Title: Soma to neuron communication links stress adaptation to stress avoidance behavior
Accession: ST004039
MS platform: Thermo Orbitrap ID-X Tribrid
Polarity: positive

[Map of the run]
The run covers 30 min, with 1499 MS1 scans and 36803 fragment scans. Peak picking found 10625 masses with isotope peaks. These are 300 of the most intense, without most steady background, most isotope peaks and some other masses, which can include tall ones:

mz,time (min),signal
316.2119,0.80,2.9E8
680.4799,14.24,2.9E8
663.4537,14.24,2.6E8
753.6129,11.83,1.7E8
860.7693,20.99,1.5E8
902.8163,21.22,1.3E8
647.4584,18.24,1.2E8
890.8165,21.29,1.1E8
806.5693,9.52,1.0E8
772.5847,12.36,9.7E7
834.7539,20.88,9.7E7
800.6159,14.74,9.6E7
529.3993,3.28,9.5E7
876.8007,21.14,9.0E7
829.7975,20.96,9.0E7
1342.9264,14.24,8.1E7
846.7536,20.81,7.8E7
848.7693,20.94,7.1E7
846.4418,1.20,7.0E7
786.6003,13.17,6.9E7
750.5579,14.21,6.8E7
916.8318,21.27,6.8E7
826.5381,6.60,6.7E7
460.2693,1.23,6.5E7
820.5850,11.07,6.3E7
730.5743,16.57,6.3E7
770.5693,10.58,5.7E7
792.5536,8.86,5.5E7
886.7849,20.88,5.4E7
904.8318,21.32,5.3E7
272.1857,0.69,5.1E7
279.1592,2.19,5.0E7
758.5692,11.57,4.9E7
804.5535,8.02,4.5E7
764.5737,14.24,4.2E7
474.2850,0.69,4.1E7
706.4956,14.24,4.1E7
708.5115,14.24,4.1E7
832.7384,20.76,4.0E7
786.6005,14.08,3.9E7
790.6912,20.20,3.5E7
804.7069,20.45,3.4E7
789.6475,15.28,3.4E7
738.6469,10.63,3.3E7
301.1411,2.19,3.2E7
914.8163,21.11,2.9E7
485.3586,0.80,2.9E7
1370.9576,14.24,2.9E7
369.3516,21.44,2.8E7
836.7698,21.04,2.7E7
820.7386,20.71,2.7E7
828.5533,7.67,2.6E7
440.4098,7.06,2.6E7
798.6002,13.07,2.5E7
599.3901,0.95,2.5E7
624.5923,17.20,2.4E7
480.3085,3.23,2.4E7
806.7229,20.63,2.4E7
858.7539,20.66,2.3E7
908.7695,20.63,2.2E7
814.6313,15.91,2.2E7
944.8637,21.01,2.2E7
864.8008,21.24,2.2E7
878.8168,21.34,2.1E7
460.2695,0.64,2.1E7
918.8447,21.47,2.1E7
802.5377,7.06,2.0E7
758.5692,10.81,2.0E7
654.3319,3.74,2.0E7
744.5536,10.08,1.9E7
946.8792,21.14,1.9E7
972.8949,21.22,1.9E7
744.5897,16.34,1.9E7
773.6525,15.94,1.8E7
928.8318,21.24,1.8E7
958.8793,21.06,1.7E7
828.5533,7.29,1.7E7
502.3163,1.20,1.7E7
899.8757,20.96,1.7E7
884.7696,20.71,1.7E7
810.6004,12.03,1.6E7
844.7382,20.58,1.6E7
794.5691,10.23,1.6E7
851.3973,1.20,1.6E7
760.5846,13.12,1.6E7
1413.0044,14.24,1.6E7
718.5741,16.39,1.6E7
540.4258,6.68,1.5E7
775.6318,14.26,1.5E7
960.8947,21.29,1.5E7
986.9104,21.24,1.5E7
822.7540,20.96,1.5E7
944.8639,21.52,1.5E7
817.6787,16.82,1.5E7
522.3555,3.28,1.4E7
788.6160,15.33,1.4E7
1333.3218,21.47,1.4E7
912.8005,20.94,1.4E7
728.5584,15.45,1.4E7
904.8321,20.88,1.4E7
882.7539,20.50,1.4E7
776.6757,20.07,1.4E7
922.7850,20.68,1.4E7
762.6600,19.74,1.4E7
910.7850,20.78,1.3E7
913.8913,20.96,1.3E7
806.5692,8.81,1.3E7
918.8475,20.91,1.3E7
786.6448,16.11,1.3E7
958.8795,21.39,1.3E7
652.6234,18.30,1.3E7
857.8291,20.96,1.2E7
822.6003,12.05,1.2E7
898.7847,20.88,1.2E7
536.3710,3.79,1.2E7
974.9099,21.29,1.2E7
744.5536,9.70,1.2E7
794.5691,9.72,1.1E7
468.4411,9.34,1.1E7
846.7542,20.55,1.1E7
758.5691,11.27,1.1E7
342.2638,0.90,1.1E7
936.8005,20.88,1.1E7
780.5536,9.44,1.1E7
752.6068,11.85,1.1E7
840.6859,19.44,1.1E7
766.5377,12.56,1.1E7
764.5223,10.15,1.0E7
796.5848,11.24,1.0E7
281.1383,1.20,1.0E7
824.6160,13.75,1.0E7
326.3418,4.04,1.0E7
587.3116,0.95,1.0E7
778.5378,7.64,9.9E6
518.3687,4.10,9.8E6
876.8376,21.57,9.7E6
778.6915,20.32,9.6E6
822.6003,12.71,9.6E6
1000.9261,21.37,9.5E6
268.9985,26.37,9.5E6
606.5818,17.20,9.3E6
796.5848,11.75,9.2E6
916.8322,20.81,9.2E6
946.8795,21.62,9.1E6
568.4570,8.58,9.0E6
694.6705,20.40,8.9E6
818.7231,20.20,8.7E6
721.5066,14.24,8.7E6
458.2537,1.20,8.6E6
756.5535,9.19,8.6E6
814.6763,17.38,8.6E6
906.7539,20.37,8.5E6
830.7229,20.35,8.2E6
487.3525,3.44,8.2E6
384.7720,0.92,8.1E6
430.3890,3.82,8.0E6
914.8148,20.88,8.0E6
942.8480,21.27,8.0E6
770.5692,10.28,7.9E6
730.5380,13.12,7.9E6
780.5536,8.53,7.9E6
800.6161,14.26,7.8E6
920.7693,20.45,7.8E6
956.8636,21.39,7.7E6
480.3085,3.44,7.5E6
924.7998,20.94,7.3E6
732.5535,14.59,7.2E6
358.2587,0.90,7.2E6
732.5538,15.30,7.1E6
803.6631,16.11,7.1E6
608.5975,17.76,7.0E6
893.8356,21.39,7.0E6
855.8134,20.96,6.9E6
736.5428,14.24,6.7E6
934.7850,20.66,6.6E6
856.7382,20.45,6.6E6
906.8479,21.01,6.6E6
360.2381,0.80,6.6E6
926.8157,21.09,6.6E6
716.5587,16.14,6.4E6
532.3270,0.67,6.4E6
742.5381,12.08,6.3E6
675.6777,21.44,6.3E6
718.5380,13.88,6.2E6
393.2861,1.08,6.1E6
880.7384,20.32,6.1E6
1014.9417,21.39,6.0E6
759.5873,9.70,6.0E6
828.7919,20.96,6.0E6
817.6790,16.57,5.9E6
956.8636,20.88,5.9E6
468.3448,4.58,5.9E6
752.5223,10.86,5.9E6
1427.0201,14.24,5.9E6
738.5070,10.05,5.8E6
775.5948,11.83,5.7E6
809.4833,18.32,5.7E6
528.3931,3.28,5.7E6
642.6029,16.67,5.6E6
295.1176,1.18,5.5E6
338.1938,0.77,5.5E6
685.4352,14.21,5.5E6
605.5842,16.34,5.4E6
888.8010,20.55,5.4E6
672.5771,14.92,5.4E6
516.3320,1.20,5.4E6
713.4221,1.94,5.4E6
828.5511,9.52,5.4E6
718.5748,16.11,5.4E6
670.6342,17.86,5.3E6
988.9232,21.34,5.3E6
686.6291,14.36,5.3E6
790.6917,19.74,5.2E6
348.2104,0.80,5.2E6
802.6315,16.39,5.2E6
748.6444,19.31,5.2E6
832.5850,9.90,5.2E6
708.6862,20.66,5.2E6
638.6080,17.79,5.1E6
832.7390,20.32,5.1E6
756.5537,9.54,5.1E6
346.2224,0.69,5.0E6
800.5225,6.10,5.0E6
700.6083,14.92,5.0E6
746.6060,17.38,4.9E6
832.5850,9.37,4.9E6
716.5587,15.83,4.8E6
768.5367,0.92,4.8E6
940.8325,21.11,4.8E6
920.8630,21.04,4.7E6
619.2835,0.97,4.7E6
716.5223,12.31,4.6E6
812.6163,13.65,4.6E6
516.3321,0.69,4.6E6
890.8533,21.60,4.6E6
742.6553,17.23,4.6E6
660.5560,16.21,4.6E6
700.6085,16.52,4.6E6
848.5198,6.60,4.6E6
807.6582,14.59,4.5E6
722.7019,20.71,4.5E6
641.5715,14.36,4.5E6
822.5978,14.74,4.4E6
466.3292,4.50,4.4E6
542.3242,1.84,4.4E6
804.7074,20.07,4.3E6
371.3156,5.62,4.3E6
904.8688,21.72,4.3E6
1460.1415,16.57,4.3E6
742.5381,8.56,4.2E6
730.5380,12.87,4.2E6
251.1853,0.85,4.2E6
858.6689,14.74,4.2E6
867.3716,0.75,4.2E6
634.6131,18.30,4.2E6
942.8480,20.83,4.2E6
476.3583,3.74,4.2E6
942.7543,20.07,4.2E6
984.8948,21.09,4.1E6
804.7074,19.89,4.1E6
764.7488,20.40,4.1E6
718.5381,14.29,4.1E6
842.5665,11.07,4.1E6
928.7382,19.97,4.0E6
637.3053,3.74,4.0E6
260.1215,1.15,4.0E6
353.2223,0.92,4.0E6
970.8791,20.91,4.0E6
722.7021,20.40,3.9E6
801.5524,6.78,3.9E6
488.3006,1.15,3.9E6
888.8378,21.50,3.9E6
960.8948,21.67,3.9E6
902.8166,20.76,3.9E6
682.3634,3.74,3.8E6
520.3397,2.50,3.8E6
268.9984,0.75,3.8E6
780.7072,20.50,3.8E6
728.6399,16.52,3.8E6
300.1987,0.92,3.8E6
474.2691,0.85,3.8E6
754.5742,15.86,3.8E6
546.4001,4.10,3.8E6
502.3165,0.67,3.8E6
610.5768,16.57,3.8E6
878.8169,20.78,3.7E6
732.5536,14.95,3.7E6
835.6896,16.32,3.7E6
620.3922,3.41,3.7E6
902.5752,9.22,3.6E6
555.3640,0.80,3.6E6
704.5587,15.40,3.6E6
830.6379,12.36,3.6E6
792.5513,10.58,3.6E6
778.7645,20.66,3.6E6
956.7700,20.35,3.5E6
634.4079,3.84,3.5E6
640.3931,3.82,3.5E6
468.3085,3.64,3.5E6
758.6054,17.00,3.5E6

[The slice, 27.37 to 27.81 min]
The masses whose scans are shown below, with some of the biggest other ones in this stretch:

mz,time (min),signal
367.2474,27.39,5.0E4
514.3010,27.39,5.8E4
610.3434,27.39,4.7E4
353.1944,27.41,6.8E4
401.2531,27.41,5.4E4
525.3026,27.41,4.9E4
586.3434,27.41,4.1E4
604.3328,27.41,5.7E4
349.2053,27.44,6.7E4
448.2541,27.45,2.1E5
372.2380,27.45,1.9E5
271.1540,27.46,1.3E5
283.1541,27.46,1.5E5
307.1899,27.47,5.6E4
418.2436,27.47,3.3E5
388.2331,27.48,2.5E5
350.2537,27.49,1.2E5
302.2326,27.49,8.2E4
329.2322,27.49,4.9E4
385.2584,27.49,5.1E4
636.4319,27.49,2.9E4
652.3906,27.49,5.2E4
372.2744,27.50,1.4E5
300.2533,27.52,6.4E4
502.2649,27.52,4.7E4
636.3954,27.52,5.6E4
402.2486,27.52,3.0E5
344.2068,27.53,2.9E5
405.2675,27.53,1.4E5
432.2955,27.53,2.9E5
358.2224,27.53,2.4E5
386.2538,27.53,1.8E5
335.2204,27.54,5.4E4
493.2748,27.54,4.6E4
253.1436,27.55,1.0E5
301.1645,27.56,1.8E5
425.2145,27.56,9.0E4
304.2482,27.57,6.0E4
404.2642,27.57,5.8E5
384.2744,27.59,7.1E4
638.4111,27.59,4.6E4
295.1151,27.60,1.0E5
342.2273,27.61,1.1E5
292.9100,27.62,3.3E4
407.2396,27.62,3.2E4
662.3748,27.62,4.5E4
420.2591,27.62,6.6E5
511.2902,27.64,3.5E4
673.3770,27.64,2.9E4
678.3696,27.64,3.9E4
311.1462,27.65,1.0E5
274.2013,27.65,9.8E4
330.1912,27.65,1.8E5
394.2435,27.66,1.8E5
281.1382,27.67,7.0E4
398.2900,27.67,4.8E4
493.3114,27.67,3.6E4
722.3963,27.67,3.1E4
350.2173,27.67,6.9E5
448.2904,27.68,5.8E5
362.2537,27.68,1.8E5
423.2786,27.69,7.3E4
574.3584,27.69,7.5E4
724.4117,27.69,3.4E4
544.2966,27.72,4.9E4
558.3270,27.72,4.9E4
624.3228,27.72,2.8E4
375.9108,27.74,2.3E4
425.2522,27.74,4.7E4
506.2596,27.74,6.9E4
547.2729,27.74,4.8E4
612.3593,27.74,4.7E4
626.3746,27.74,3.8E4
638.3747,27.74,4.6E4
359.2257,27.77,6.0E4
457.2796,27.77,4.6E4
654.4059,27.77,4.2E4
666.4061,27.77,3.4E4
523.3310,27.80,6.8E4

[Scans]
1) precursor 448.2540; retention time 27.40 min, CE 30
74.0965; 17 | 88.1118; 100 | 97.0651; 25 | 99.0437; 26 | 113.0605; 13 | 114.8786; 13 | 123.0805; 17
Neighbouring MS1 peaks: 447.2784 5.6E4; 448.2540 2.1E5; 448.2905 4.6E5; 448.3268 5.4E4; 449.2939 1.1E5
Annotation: By mass alone: 123.0805 C8H11O+, 99.0437 C5H7O2+, 97.0651 C6H9O+, 88.1118 C5H14N+, 74.0965 C4H12N+. Formula: undetermined. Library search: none. The spectrum may be mixed.

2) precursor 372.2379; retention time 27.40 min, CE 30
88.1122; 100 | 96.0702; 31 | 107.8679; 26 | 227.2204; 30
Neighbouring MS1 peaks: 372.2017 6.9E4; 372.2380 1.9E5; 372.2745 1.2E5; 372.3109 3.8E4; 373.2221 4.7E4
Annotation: Tentative composition C19H34NO6+. A better scan would help confirm this. The spectrum may be mixed.
Assigned peaks: m/z 88.1122 C5H14N+

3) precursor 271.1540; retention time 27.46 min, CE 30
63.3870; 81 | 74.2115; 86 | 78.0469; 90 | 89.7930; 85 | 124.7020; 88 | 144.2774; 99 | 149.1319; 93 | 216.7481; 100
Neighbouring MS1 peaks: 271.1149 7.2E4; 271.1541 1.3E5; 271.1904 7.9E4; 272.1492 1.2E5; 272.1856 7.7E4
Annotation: Tentative composition C14H23O5+. A better scan would help confirm this. Much of the strong signal is not assigned to this ion. The spectrum may be mixed.

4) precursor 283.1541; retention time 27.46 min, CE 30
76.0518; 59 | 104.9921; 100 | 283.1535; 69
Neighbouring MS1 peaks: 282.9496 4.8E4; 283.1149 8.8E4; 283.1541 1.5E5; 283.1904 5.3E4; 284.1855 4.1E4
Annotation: Tentative composition C15H23O5+. Another ion of the same compound would help confirm this. The spectrum may be mixed.

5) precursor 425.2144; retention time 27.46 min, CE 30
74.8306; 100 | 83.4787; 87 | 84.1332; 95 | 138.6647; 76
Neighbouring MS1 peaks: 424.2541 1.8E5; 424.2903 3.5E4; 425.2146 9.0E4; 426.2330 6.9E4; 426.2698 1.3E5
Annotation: Tentative composition C20H34NaO8+. Another ion of the same compound would help confirm this. Much of the strong signal is not assigned to this ion.

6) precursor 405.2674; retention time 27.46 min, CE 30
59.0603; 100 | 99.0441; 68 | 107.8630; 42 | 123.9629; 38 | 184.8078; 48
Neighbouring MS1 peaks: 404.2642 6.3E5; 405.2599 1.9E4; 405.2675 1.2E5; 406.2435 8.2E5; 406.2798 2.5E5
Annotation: Tentative composition C20H38NO7+. What was isolated is the M+1 isotope of that ion.

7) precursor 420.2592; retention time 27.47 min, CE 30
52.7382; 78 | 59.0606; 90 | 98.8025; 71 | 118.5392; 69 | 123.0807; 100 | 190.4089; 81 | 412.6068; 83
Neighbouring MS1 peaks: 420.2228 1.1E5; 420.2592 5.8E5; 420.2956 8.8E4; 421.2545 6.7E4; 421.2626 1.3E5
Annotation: Tentative composition C20H38NO8+. A better scan would help confirm this. Much of the strong signal is not assigned to this ion.

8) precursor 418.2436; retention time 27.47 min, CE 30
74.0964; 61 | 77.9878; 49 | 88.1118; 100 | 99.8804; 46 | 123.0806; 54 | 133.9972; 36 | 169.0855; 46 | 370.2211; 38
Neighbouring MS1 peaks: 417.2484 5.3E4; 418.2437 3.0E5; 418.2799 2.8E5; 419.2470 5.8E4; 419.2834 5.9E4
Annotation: Tentative composition C20H36NO8+. Another ion of the same compound would help confirm this. The spectrum may be mixed.
Assigned peaks: m/z 370.2211 C19H32NO6+ (CH4O2 lost) | m/z 169.0855 C9H13O3+ | m/z 123.0806 C8H11O+ | m/z 88.1118 C5H14N+ | m/z 74.0964 C4H12N+

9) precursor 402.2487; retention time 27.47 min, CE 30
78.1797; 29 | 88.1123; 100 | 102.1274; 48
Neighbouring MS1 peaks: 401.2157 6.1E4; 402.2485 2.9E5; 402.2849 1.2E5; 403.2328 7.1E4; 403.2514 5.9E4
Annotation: Tentative composition C20H36NO7+. A better scan would help confirm this.
Assigned peaks: m/z 102.1274 C6H16N+ | m/z 88.1123 C5H14N+

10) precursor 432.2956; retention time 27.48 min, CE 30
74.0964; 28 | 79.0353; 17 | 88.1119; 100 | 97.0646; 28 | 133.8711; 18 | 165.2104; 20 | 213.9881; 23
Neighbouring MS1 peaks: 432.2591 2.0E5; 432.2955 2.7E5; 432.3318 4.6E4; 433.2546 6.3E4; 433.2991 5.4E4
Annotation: Tentative composition C22H42NO7+. A better scan would help confirm this. The spectrum may be mixed.
Assigned peaks: m/z 97.0646 C6H9O+ | m/z 88.1119 C5H14N+ | m/z 74.0964 C4H12N+

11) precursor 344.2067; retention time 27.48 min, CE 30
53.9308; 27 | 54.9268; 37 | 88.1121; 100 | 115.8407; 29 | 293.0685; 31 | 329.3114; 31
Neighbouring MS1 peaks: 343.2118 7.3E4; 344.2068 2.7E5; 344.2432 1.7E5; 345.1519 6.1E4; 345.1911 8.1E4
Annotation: Tentative composition C17H30NO6+. A better scan would help confirm this. Much of the strong signal is not assigned to this ion.

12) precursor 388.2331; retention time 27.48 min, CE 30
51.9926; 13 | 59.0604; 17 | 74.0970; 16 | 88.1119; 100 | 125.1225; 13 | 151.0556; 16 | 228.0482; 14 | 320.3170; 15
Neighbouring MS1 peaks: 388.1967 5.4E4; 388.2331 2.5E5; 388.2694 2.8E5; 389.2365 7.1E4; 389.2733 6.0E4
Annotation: Tentative composition C19H34NO7+. Another ion of the same compound would help confirm this. The spectrum may be mixed.
Assigned peaks: m/z 88.1119 C5H14N+ | m/z 74.0970 C4H12N+

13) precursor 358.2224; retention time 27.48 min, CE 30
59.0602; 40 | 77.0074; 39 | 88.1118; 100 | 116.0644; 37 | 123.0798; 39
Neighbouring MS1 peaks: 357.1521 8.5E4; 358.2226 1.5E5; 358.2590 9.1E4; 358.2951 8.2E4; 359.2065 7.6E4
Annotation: Tentative composition C18H32NO6+. A better scan would help confirm this. The spectrum may be mixed.
Assigned peaks: m/z 123.0798 C8H11O+ | m/z 88.1118 C5H14N+

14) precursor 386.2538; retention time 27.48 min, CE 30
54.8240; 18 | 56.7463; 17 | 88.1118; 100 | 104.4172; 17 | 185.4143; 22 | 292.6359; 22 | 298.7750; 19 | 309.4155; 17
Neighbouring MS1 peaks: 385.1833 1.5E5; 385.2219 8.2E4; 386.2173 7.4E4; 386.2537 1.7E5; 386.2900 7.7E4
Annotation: Tentative composition C20H36NO6+. A better scan would help confirm this. Much of the strong signal is not assigned to this ion. The spectrum may be mixed.

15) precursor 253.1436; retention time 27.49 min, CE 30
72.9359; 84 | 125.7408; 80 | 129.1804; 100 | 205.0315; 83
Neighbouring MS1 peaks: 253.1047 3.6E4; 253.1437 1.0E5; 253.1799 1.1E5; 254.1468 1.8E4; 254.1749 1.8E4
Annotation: Tentative composition C14H21O4+. Another ion of the same compound would help confirm this. Much of the strong signal is not assigned to this ion. The spectrum may be mixed.

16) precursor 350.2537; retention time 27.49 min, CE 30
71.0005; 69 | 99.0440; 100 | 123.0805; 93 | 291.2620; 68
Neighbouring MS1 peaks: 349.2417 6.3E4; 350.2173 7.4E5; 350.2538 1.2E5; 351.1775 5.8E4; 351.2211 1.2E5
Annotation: Tentative composition C17H36NO6+. A better scan would help confirm this. The spectrum may be mixed.
Assigned peaks: m/z 123.0805 C8H11O+ | m/z 99.0440 C5H7O2+

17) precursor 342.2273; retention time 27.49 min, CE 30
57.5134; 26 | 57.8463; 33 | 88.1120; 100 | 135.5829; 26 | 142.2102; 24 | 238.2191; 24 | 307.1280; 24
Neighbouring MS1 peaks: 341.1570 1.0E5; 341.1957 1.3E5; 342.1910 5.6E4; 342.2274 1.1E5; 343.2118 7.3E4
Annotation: Tentative composition C18H32NO5+. Another ion of the same compound would help confirm this. Much of the strong signal is not assigned to this ion. The spectrum may be mixed.

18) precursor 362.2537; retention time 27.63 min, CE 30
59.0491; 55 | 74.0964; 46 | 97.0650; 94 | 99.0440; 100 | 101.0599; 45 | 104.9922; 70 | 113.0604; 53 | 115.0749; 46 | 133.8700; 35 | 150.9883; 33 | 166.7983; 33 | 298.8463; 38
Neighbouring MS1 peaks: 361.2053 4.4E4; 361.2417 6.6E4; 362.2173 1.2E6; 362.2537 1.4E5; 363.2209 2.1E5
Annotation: Ion formula C18H36NO6+; adduct and structure open.
Assigned peaks: m/z 115.0749 C6H11O2+ | m/z 113.0604 C6H9O2+ | m/z 101.0599 C5H9O2+ | m/z 99.0440 C5H7O2+ | m/z 97.0650 C6H9O+ | m/z 74.0964 C4H12N+ | m/z 59.0491 C3H7O+

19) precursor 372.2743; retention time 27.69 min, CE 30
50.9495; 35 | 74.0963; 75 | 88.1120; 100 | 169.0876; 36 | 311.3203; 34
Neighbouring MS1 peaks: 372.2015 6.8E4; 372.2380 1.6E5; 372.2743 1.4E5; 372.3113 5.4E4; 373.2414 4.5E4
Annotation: Tentative composition C20H38NO5+. The spectrum may be mixed.
Assigned peaks: m/z 169.0876 C12H11N+• | m/z 88.1120 C5H14N+ | m/z 74.0963 C4H12N+

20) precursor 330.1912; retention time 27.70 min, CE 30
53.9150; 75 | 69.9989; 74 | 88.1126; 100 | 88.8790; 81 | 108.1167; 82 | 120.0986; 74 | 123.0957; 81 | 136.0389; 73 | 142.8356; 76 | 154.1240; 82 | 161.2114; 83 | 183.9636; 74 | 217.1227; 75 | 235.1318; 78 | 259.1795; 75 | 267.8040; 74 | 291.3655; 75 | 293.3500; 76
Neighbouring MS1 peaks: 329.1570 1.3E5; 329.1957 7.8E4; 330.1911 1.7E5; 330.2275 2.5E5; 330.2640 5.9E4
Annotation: Tentative composition C16H28NO6+. Much of the strong signal is not assigned to this ion. The spectrum may be mixed.

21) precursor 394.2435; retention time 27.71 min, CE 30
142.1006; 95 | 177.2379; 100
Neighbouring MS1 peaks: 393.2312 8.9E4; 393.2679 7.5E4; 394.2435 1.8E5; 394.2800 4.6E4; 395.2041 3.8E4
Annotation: Tentative composition C18H36NO8+. Another ion of the same compound would help confirm this. Much of the strong signal is not assigned to this ion.

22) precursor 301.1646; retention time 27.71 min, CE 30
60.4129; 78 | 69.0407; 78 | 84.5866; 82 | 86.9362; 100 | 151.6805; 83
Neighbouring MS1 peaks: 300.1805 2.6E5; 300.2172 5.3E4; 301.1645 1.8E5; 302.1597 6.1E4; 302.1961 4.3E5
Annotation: Ion formula C15H25O6+; adduct and structure open. Another ion of the same compound would help confirm this. Much of the strong signal is not assigned to this ion.

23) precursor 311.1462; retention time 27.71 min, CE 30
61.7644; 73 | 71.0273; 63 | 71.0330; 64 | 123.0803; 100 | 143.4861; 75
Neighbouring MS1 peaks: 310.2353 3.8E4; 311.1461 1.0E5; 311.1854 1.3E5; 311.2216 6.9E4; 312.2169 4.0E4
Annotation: Ion formula C14H24NaO6+; adduct and structure open. Another ion of the same compound would help confirm this. Much of the strong signal is not assigned to this ion. The spectrum may be mixed.

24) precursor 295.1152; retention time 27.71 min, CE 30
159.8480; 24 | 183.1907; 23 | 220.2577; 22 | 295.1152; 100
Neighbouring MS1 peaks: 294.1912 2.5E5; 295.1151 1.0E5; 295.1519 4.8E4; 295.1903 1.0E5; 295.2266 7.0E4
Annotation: Tentative composition C13H20NaO6+. Another ion of the same compound would help confirm this. The spectrum may be mixed.

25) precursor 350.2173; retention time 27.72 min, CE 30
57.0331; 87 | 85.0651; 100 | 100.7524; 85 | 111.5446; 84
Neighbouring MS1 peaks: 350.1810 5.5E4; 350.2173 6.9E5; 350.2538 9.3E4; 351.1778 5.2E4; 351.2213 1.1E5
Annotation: Tentative composition C16H32NO7+. A better scan would help confirm this.
Assigned peaks: m/z 85.0651 C5H9O+ | m/z 57.0331 C3H5O+

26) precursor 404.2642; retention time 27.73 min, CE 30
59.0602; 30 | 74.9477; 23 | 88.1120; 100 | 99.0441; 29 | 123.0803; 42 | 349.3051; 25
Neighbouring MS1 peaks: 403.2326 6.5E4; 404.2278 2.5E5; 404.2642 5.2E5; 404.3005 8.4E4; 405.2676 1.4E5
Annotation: Tentative composition C20H38NO7+. A better scan would help confirm this.
Assigned peaks: m/z 123.0803 C8H11O+ | m/z 99.0441 C5H7O2+ | m/z 88.1120 C5H14N+

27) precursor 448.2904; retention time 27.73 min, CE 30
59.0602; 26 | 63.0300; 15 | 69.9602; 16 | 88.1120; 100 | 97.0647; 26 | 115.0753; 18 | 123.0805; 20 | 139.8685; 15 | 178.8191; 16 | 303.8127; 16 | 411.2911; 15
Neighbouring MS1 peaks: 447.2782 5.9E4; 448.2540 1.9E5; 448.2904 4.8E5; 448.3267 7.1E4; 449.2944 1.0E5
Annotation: Ion formula C22H42NO8+; adduct and structure open. A better scan would help confirm this.
Assigned peaks: m/z 123.0805 C8H11O+ | m/z 115.0753 C6H11O2+ | m/z 97.0647 C6H9O+

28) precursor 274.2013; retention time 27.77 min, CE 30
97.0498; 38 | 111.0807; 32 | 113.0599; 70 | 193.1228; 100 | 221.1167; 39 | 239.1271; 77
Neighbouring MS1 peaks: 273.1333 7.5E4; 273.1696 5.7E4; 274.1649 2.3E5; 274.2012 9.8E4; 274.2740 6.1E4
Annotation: Tentative composition C14H28NO4+. A better scan would help confirm this. The spectrum may be mixed.
Assigned peaks: m/z 193.1228 C12H17O2+ | m/z 113.0599 C6H9O2+ | m/z 111.0807 C7H11O+

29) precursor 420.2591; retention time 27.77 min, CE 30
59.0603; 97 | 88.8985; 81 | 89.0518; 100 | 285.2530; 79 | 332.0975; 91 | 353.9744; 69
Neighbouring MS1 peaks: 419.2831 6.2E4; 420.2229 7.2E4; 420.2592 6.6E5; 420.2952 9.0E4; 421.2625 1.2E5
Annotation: Tentative composition C20H38NO8+. A better scan would help confirm this. Much of the strong signal is not assigned to this ion.

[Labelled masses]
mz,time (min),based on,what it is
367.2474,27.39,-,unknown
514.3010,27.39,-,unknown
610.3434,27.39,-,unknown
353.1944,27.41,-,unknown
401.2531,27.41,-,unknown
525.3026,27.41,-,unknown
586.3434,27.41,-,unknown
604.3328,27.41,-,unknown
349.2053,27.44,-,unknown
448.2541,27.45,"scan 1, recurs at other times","unknown (perhaps background, or a peak's tail)"
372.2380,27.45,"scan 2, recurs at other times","tentatively C19H34NO6+ (the spectrum may be mixed) (perhaps background, or a peak's tail)"
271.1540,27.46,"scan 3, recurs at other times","tentatively C14H23O5+ (the spectrum may be mixed) (perhaps background, or a peak's tail)"
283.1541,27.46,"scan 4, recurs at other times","tentatively C15H23O5+ (the spectrum may be mixed) (perhaps background, or a peak's tail)"
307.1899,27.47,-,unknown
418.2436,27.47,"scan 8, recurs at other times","tentatively C20H36NO8+ (the spectrum may be mixed) (perhaps background, or a peak's tail)"
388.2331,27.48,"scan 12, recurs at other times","tentatively C19H34NO7+ (the spectrum may be mixed) (perhaps background, or a peak's tail)"
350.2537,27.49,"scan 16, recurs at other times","tentatively C17H36NO6+ (the spectrum may be mixed) (perhaps background, or a peak's tail)"
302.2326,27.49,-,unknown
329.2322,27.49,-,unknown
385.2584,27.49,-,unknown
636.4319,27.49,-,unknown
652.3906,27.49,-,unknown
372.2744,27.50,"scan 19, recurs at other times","tentatively C20H38NO5+ (the spectrum may be mixed) (perhaps background, or a peak's tail)"
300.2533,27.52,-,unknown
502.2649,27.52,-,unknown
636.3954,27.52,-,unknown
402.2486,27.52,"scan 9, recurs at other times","tentatively C20H36NO7+ (perhaps background, or a peak's tail)"
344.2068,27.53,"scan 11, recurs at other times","tentatively C17H30NO6+ (the spectrum may be mixed) (perhaps background, or a peak's tail)"
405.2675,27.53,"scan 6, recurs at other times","perhaps an isotope peak of C20H38NO7+ (perhaps background, or a peak's tail)"
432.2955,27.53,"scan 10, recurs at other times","tentatively C22H42NO7+ (the spectrum may be mixed) (perhaps background, or a peak's tail)"
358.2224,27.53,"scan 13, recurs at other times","tentatively C18H32NO6+ (the spectrum may be mixed) (perhaps background, or a peak's tail)"
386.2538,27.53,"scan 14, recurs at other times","tentatively C20H36NO6+ (the spectrum may be mixed) (perhaps background, or a peak's tail)"
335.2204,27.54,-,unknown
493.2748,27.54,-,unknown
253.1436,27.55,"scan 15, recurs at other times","tentatively C14H21O4+ (the spectrum may be mixed) (perhaps background, or a peak's tail)"
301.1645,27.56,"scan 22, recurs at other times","probably C15H25O6+ (the spectrum may be mixed) (perhaps background, or a peak's tail)"
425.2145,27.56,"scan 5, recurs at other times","tentatively C20H34NaO8+ (the spectrum may be mixed) (perhaps background, or a peak's tail)"
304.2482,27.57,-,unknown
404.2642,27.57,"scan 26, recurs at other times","tentatively C20H38NO7+ (perhaps background, or a peak's tail)"
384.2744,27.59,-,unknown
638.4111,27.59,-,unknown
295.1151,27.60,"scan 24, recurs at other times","tentatively C13H20NaO6+ (the spectrum may be mixed) (perhaps background, or a peak's tail)"
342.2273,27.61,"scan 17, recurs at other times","tentatively C18H32NO5+ (the spectrum may be mixed) (perhaps background, or a peak's tail)"
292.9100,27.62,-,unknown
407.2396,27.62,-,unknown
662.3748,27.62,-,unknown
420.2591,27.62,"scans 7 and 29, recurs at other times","tentatively C20H38NO8+ (the spectrum may be mixed) (perhaps background, or a peak's tail)"
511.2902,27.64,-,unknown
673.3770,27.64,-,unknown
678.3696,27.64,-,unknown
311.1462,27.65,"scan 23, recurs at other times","probably C14H24NaO6+ (the spectrum may be mixed) (perhaps background, or a peak's tail)"
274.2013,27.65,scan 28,tentatively C14H28NO4+ (the spectrum may be mixed)
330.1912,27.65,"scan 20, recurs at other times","tentatively C16H28NO6+ (the spectrum may be mixed) (perhaps background, or a peak's tail)"
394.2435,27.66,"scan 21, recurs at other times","tentatively C18H36NO8+ (the spectrum may be mixed) (perhaps background, or a peak's tail)"
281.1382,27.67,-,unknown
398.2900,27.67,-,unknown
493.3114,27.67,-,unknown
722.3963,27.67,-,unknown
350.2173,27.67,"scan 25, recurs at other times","tentatively C16H32NO7+ (perhaps background, or a peak's tail)"
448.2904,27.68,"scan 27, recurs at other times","probably C22H42NO8+ (perhaps background, or a peak's tail)"
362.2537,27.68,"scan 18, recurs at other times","C18H36NO6+ (perhaps background, or a peak's tail)"
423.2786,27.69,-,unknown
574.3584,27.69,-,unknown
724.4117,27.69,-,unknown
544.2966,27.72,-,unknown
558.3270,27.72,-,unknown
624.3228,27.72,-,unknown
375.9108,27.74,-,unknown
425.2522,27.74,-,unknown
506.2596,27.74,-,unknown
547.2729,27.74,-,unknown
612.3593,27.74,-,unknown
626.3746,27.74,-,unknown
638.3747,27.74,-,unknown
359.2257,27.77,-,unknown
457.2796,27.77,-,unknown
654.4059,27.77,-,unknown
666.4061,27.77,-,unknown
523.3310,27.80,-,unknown